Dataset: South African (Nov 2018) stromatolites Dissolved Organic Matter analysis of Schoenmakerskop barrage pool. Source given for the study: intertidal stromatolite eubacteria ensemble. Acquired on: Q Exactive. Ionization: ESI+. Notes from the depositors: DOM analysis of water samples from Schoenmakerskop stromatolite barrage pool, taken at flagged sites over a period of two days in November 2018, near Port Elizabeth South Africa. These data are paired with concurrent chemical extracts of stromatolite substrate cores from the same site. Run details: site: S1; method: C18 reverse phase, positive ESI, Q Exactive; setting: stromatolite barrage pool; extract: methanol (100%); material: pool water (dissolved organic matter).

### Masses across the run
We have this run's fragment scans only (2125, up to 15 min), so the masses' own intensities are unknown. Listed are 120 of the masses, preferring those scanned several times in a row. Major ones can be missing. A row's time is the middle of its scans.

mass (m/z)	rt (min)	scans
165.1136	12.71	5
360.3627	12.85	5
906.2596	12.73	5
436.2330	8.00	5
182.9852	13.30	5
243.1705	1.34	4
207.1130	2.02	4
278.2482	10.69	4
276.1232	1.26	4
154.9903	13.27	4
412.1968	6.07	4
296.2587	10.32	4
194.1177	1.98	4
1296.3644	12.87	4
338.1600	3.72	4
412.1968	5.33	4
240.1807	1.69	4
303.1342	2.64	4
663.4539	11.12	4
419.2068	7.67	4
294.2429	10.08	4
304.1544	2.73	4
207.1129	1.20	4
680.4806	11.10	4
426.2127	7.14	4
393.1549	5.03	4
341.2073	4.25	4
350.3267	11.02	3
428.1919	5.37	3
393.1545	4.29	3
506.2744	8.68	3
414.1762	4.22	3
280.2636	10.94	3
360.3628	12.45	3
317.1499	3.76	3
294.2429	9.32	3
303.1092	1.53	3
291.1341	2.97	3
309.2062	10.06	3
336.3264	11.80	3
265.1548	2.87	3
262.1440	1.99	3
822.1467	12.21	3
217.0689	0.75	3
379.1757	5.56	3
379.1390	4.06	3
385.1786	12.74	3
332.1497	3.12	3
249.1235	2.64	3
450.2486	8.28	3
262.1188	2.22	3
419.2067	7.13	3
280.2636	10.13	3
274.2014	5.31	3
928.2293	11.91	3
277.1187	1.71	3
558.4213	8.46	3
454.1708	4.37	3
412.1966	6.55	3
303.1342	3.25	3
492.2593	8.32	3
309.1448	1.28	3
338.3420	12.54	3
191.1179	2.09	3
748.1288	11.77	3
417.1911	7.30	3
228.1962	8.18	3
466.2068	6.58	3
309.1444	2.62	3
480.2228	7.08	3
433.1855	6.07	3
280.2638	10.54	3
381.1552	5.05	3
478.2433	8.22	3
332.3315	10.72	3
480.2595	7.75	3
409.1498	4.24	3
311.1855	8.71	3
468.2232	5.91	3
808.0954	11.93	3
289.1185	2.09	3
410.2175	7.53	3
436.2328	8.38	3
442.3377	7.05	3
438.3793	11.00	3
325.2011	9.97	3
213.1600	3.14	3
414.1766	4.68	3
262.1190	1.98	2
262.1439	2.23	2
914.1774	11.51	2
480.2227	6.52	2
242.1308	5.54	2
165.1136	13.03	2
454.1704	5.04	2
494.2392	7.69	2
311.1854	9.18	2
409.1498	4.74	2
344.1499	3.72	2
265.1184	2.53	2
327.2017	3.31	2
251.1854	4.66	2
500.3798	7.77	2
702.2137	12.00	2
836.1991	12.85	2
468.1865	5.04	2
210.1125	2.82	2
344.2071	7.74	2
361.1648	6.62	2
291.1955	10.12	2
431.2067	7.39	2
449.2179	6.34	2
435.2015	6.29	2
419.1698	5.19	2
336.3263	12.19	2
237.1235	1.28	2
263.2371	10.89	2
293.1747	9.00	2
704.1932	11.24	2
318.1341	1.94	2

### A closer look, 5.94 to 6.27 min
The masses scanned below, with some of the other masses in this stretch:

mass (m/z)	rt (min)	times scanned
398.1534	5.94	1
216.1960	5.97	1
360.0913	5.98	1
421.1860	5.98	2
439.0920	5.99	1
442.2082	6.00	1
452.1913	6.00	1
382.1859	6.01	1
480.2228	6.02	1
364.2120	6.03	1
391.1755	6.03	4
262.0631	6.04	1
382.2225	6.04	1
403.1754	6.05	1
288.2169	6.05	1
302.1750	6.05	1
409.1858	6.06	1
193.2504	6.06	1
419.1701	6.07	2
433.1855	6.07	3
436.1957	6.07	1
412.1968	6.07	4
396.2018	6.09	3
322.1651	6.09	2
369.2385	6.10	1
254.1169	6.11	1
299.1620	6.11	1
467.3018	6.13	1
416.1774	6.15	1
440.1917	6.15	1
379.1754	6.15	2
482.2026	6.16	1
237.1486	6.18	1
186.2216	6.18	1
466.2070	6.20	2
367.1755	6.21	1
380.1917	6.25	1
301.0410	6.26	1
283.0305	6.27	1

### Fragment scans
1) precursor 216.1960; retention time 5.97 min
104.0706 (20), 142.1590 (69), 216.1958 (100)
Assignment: C12H26NO2+; most likely C12H25NO2 as [M+H]+. No structure assigned. Estimated probability 0.99.
Fragment ions:
104.0706 = C4H10NO2+
142.1590 = C9H20N+
216.1958 = precursor

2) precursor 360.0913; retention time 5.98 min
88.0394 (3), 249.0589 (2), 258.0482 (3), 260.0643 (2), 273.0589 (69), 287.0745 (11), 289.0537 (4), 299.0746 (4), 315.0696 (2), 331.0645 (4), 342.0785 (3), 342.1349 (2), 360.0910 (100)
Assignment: C18H16ClFN3O2+; most likely C18H15ClFN3O2 as [M+H]+. No structure assigned. Estimated probability 0.95.
Fragment ions:
88.0394 = C3H6NO2+
273.0589 = C15H11ClFN2+
287.0745 = C16H13ClFN2+
299.0746 = C17H13ClFN2+
331.0645 = C17H13ClFN2O2+
360.0910 = precursor

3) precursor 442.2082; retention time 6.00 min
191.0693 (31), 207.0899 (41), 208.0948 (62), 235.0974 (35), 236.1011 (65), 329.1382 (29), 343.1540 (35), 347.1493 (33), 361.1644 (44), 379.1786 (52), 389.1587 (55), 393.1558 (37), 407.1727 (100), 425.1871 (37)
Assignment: The ion is C21H32NO9+. This scan alone may not settle the call. Estimated probability 0.92.
Fragment ions:
191.0693 = C11H11O3+
207.0899 = C11H13NO3+•
235.0974 = C13H15O4+
329.1382 = C19H21O5+
343.1540 = C20H23O5+
347.1493 = C19H23O6+
361.1644 = C20H25O6+
389.1587 = C21H25O7+

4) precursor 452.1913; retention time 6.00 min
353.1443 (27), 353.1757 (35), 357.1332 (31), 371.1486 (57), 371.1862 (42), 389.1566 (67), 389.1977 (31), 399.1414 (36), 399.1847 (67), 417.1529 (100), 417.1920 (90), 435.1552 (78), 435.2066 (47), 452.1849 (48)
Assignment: Neutral losses: H2O + NH3 to 417.1529.

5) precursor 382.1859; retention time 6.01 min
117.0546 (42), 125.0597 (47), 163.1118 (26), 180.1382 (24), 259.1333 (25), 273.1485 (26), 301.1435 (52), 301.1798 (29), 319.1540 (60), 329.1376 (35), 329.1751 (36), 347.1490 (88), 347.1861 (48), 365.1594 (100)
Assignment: The ion is C19H28NO7+. Estimated probability 1.00.
Fragment ions:
117.0546 = C5H9O3+
125.0597 = C7H9O2+
163.1118 = C11H15O+
180.1382 = C11H18NO+
259.1333 = C16H19O3+
273.1485 = C17H21O3+
301.1435 = C18H21O4+
319.1540 = C18H23O5+
329.1376 = C19H21O5+
347.1490 = C19H23O6+
365.1594 = C19H25O7+

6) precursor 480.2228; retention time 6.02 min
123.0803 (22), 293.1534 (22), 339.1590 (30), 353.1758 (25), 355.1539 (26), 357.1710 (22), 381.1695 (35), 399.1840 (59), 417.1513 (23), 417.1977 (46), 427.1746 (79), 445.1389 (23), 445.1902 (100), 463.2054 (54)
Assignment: C24H34NO9+; most likely C24H30O9 as [M+NH4]+. No structure assigned. Estimated probability 0.80.
Fragment ions:
123.0803 = C8H11O+
339.1590 = C21H23O4+
353.1758 = C22H25O4+
355.1539 = C21H23O5+
381.1695 = C23H25O5+
427.1746 = C24H27O7+

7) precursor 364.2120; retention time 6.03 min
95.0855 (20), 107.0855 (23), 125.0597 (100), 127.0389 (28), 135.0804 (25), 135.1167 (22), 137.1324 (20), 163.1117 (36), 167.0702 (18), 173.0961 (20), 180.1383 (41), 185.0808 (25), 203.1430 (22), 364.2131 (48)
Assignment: The ion is C20H30NO5+. Estimated probability 0.98.
Fragment ions:
95.0855 = C7H11+
107.0855 = C8H11+
125.0597 = C7H9O2+
127.0389 = C6H7O3+
135.0804 = C9H11O+
135.1167 = C10H15+
137.1324 = C10H17+
163.1117 = C11H15O+
167.0702 = C9H11O3+
173.0961 = C12H13O+
180.1383 = C11H18NO+
185.0808 = C9H13O4+
203.1430 = C14H19O+
364.2131 = precursor

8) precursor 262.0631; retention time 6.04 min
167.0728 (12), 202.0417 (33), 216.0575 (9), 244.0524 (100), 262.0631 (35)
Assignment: Likely 3-(4-chlorophenyl)-3-pyridin-2-ylpropanoic acid, O=C(O)CC(c1ccc(Cl)cc1)c1ccccn1 (C14H12ClNO2, [M+H]+). Estimated probability 0.79.
Fragment ions:
167.0728 = C12H9N+•
202.0417 = C12H9ClN+ (piece *C(c1ccc(Cl)cc1)c1ccccn1)
216.0575 = C13H11ClN+
244.0524 = C14H11ClNO+
262.0631 = precursor
Ranked candidates for C14H12ClNO2 [M+H]+:
3-(4-chlorophenyl)-3-pyridin-2-ylpropanoic acid, O=C(O)CC(c1ccc(Cl)cc1)c1ccccn1, p=0.79
something else, p=0.21

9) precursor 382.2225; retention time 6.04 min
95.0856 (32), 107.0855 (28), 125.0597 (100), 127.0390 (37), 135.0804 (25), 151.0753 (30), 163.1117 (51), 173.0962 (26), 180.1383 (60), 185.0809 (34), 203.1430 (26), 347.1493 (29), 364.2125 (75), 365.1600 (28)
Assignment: The ion is C20H32NO6+. Estimated probability 1.00.
Fragment ions:
95.0856 = C7H11+
107.0855 = C8H11+
125.0597 = C7H9O2+
127.0390 = C6H7O3+
135.0804 = C9H11O+
151.0753 = C9H11O2+
163.1117 = C11H15O+
173.0962 = C12H13O+
180.1383 = C11H18NO+
185.0809 = C9H13O4+
203.1430 = C14H19O+
364.2125 = C20H30NO5+

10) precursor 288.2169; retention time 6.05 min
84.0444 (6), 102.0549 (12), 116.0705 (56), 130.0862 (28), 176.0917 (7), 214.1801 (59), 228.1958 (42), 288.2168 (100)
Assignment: The ion is C15H30NO4+. Estimated probability 1.00.
Fragment ions:
84.0444 = C4H6NO+
102.0549 = C4H8NO2+
116.0705 = C5H10NO2+
130.0862 = C6H12NO2+
176.0917 = C7H14NO4+
214.1801 = C12H24NO2+
228.1958 = C13H26NO2+
288.2168 = precursor

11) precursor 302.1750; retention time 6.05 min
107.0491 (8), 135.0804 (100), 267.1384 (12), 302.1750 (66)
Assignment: The ion is C18H24NO3+. Estimated probability 1.00.
Fragment ions:
107.0491 = C7H7O+
135.0804 = C9H11O+
267.1384 = C18H19O2+
302.1750 = precursor

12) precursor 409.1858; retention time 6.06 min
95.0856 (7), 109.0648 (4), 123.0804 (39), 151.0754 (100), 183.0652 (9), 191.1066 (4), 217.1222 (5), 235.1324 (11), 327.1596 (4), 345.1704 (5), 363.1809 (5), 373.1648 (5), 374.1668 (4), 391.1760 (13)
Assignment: C21H29O8+; most likely C21H28O8 as [M+H]+. No structure assigned. Estimated probability 0.95.
Fragment ions:
95.0856 = C7H11+
109.0648 = C7H9O+
123.0804 = C8H11O+
151.0754 = C9H11O2+
183.0652 = C9H11O4+
191.1066 = C12H15O2+
217.1222 = C14H17O2+
235.1324 = C14H19O3+
345.1704 = C20H25O5+
363.1809 = C20H27O6+
373.1648 = C21H25O6+
391.1760 = C21H27O7+

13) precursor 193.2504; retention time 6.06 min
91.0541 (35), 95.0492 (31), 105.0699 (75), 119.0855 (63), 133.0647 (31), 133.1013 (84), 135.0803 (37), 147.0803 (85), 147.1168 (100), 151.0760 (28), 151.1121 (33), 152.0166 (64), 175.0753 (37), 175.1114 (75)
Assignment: No confident match or formula.

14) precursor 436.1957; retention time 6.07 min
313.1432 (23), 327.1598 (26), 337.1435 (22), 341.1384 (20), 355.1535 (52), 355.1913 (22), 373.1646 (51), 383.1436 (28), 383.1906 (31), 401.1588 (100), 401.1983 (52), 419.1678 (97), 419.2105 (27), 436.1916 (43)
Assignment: Best ion formula, uncertain: C22H30NO8+. This ion alone may not settle the call. Estimated probability 0.55.
Fragment ions:
313.1432 = C19H21O4+
327.1598 = C20H23O4+
337.1435 = C21H21O4+
341.1384 = C20H21O5+
355.1535 = C21H23O5+
373.1646 = C21H25O6+
401.1588 = C22H25O7+
436.1916 = precursor

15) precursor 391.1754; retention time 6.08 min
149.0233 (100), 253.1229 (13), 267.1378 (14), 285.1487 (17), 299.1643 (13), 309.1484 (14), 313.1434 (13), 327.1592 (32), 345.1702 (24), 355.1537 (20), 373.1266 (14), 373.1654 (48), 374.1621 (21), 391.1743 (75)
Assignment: The ion is C21H27O7+. Estimated probability 1.00.
Fragment ions:
149.0233 = C8H5O3+
253.1229 = C17H17O2+
267.1378 = C18H19O2+
285.1487 = C18H21O3+
299.1643 = C19H23O3+
309.1484 = C20H21O3+
313.1434 = C19H21O4+
327.1592 = C20H23O4+
345.1702 = C20H25O5+
355.1537 = C21H23O5+
373.1654 = C21H25O6+
391.1743 = precursor

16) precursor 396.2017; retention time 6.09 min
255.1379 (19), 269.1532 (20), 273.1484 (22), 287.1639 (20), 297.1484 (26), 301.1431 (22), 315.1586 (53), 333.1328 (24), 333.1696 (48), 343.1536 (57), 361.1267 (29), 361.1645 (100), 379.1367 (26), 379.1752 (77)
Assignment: C20H30NO7+; most likely C20H26O7 as [M+NH4]+. No structure assigned. Estimated probability 0.97.
Fragment ions:
255.1379 = C17H19O2+
269.1532 = C18H21O2+
273.1484 = C17H21O3+
287.1639 = C18H23O3+
297.1484 = C19H21O3+
301.1431 = C18H21O4+
315.1586 = C19H23O4+
333.1328 = C18H21O6+
333.1696 = C19H25O5+
343.1536 = C20H23O5+
361.1645 = C20H25O6+
379.1752 = C20H27O7+

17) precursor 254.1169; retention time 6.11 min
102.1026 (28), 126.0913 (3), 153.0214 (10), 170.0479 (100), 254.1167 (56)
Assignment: [M+H]+ of Proguanil (C11H16ClN5); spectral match. CC(C)N=C(N)N=C(N)Nc1ccc(Cl)cc1.
Fragment ions:
102.1026 = C4H12N3+
153.0214 = C7H6ClN2+
170.0479 = C7H9ClN3+ (piece *N=C(N)Nc1ccc(Cl)cc1)
254.1167 = precursor

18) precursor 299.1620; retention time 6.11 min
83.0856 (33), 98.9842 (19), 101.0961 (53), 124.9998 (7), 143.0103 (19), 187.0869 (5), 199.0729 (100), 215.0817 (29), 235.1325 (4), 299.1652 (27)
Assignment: Tentatively Bis(2-butoxyethyl) hydrogen phosphate, CCCCOCCOP(=O)(O)OCCOCCCC (C12H27O6P, [M+H]+). Estimated probability 0.60. Likely class: Organic phosphoric acids and derivatives.
Fragment ions:
83.0856 = C6H11+
98.9842 = H4O4P+
101.0961 = C6H13O+
124.9998 = C2H6O4P+
143.0103 = C2H8O5P+
199.0729 = C6H16O5P+
299.1652 = precursor
Ranked candidates for C12H27O6P [M+H]+:
Bis(2-butoxyethyl) hydrogen phosphate, CCCCOCCOP(=O)(O)OCCOCCCC, p=0.60
something else, p=0.40

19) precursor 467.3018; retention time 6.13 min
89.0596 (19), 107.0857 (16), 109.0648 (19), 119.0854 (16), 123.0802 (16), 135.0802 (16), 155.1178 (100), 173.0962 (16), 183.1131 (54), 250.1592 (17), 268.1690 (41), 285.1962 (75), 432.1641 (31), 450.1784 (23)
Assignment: C27H39N4O3+; most likely C27H38N4O3 as [M+H]+. No structure assigned. Estimated probability 0.81.
Fragment ions:
107.0857 = C8H11+
109.0648 = C7H9O+
119.0854 = C9H11+
123.0802 = C8H11O+
135.0802 = C9H11O+
155.1178 = C8H15N2O+
173.0962 = C12H13O+
183.1131 = C9H15N2O2+
250.1592 = C18H20N+
268.1690 = C18H22NO+
285.1962 = C18H25N2O+
Ranked candidates for C27H38N4O3 [M+H]+:
CC(C)C(C(=O)NC(Cc1ccccc1)CC(O)C(N)Cc1ccccc1)N1CCCNC1=O, p=0.50
something else, p=0.50

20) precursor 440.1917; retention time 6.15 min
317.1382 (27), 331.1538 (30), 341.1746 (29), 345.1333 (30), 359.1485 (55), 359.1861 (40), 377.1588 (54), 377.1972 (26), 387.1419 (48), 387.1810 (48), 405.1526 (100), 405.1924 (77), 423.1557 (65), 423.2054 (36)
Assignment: C21H30NO9+; most likely C21H26O9 as [M+NH4]+. No structure assigned. Estimated probability 0.93.
Fragment ions:
317.1382 = C18H21O5+
331.1538 = C19H23O5+
345.1333 = C19H21O6+
359.1485 = C20H23O6+
377.1588 = C20H25O7+

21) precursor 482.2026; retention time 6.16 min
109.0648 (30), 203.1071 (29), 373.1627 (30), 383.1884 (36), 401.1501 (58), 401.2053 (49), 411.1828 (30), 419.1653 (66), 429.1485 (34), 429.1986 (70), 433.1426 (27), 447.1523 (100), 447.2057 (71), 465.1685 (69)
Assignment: By mass alone: 109.0648 C7H9O+.

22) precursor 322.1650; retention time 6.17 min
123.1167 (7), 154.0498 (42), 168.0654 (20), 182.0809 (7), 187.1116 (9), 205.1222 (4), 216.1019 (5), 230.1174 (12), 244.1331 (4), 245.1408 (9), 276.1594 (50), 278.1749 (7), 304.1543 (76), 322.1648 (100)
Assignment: C17H24NO5+; most likely C17H23NO5 as [M+H]+. No structure assigned. Estimated probability 0.99.
Fragment ions:
123.1167 = C9H15+
154.0498 = C7H8NO3+
168.0654 = C8H10NO3+
182.0809 = C9H12NO3+
187.1116 = C13H15O+
205.1222 = C13H17O2+
216.1019 = C13H14NO2+
230.1174 = C14H16NO2+
244.1331 = C15H18NO2+
245.1408 = C15H19NO2+•
276.1594 = C16H22NO3+
278.1749 = C16H24NO3+
304.1543 = C17H22NO4+
322.1648 = precursor

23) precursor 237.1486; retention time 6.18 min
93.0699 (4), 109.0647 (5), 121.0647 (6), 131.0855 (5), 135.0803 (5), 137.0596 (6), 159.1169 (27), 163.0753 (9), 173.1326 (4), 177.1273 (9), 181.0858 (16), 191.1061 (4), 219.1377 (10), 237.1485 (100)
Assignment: C14H21O3+; most likely C14H20O3 as [M+H]+. No structure assigned. Estimated probability 0.90.
Fragment ions:
93.0699 = C7H9+
109.0647 = C7H9O+
121.0647 = C8H9O+
131.0855 = C10H11+
135.0803 = C9H11O+
137.0596 = C8H9O2+
159.1169 = C12H15+
163.0753 = C10H11O2+
173.1326 = C13H17+
177.1273 = C12H17O+
181.0858 = C10H13O3+
191.1061 = C12H15O2+
219.1377 = C14H19O2+
237.1485 = precursor

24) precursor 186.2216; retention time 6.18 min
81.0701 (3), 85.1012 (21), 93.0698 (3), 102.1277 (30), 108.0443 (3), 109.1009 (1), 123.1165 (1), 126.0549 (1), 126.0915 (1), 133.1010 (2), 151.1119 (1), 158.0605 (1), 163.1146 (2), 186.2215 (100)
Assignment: The ion is C12H28N+. Estimated probability 1.00.
Fragment ions:
85.1012 = C6H13+
102.1277 = C6H16N+
186.2215 = precursor

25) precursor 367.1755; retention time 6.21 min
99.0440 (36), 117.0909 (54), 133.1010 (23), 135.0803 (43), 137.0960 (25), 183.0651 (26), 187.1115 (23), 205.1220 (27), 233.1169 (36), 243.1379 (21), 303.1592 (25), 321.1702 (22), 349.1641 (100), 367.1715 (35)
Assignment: The ion is C19H27O7+. Estimated probability 1.00.
Fragment ions:
99.0440 = C5H7O2+
117.0909 = C6H13O2+
133.1010 = C10H13+
135.0803 = C9H11O+
137.0960 = C9H13O+
183.0651 = C9H11O4+
187.1115 = C13H15O+
205.1220 = C13H17O2+
233.1169 = C14H17O3+
243.1379 = C16H19O2+
303.1592 = C18H23O4+
321.1702 = C18H25O5+
349.1641 = C19H25O6+
367.1715 = precursor

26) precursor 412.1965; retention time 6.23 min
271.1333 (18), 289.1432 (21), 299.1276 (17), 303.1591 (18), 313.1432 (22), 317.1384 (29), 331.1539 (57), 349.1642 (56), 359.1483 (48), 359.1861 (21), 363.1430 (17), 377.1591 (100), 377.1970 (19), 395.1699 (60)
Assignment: C20H30NO8+; most likely C20H26O8 as [M+NH4]+. No structure assigned. Estimated probability 0.96.
Fragment ions:
271.1333 = C17H19O3+
289.1432 = C17H21O4+
299.1276 = C18H19O4+
303.1591 = C18H23O4+
313.1432 = C19H21O4+
317.1384 = C18H21O5+
331.1539 = C19H23O5+
349.1642 = C19H25O6+
359.1483 = C20H23O6+
363.1430 = C19H23O7+
377.1591 = C20H25O7+
395.1699 = C20H27O8+

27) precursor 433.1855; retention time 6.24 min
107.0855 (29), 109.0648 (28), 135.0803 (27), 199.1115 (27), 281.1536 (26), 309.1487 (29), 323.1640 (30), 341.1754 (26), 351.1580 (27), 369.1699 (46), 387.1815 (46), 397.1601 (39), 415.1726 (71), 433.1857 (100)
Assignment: C23H29O8+; most likely C23H28O8 as [M+H]+. No structure assigned. Estimated probability 0.74.
Fragment ions:
107.0855 = C8H11+
109.0648 = C7H9O+
135.0803 = C9H11O+
199.1115 = C14H15O+
281.1536 = C19H21O2+
309.1487 = C20H21O3+
323.1640 = C21H23O3+
341.1754 = C21H25O4+
351.1580 = C22H23O4+
369.1699 = C22H25O5+
387.1815 = C22H27O6+
433.1857 = precursor

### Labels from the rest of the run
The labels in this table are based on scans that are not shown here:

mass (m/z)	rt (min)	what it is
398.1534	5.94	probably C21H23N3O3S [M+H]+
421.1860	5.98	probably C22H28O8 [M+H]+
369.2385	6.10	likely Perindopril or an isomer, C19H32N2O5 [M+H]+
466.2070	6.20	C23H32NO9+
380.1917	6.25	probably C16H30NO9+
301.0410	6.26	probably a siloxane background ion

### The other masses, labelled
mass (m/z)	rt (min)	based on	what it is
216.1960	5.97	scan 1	probably C12H25NO2 [M+H]+
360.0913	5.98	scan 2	probably C18H15ClFN3O2 [M+H]+
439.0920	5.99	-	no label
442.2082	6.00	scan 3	probably C21H32NO9+
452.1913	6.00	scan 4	no label
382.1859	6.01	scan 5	C19H28NO7+
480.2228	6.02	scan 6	probably C24H30O9 [M+NH4]+
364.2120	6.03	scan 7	C20H30NO5+
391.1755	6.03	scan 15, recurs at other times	C21H27O7+ (perhaps background, or a peak's tail)
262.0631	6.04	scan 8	likely 3-(4-chlorophenyl)-3-pyridin-2-ylpropanoic acid, C14H12ClNO2 [M+H]+
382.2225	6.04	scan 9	C20H32NO6+
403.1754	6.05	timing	probably [M+H-H2O]+ of the molecule that gives 421.1860 (C22H28O8)
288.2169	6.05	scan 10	C15H30NO4+
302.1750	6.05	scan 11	C18H24NO3+
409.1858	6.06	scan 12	probably C21H28O8 [M+H]+
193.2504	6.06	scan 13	no label
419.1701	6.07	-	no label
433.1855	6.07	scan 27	probably C23H28O8 [M+H]+
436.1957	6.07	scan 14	tentatively C22H30NO8+
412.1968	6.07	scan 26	probably C20H26O8 [M+NH4]+
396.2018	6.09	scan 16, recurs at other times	probably C20H26O7 [M+NH4]+ (perhaps background, or a peak's tail)
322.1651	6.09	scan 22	probably C17H23NO5 [M+H]+
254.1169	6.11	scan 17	putatively Proguanil, C11H16ClN5 [M+H]+
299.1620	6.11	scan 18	tentatively Bis(2-butoxyethyl) hydrogen phosphate, C12H27O6P [M+H]+, usually a lab contaminant
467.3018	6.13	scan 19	probably C27H38N4O3 [M+H]+
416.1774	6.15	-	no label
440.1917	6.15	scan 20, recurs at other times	probably C21H26O9 [M+NH4]+ (perhaps background, or a peak's tail)
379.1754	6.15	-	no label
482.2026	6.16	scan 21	no label
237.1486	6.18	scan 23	probably C14H20O3 [M+H]+
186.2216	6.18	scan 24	C12H28N+
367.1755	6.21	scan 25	C19H27O7+
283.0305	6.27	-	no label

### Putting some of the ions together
- At 5.98 min, 2 masses probably come from one molecule, C22H28O8: 421.1860 [M+H]+ and 403.1754 [M+H-H2O]+.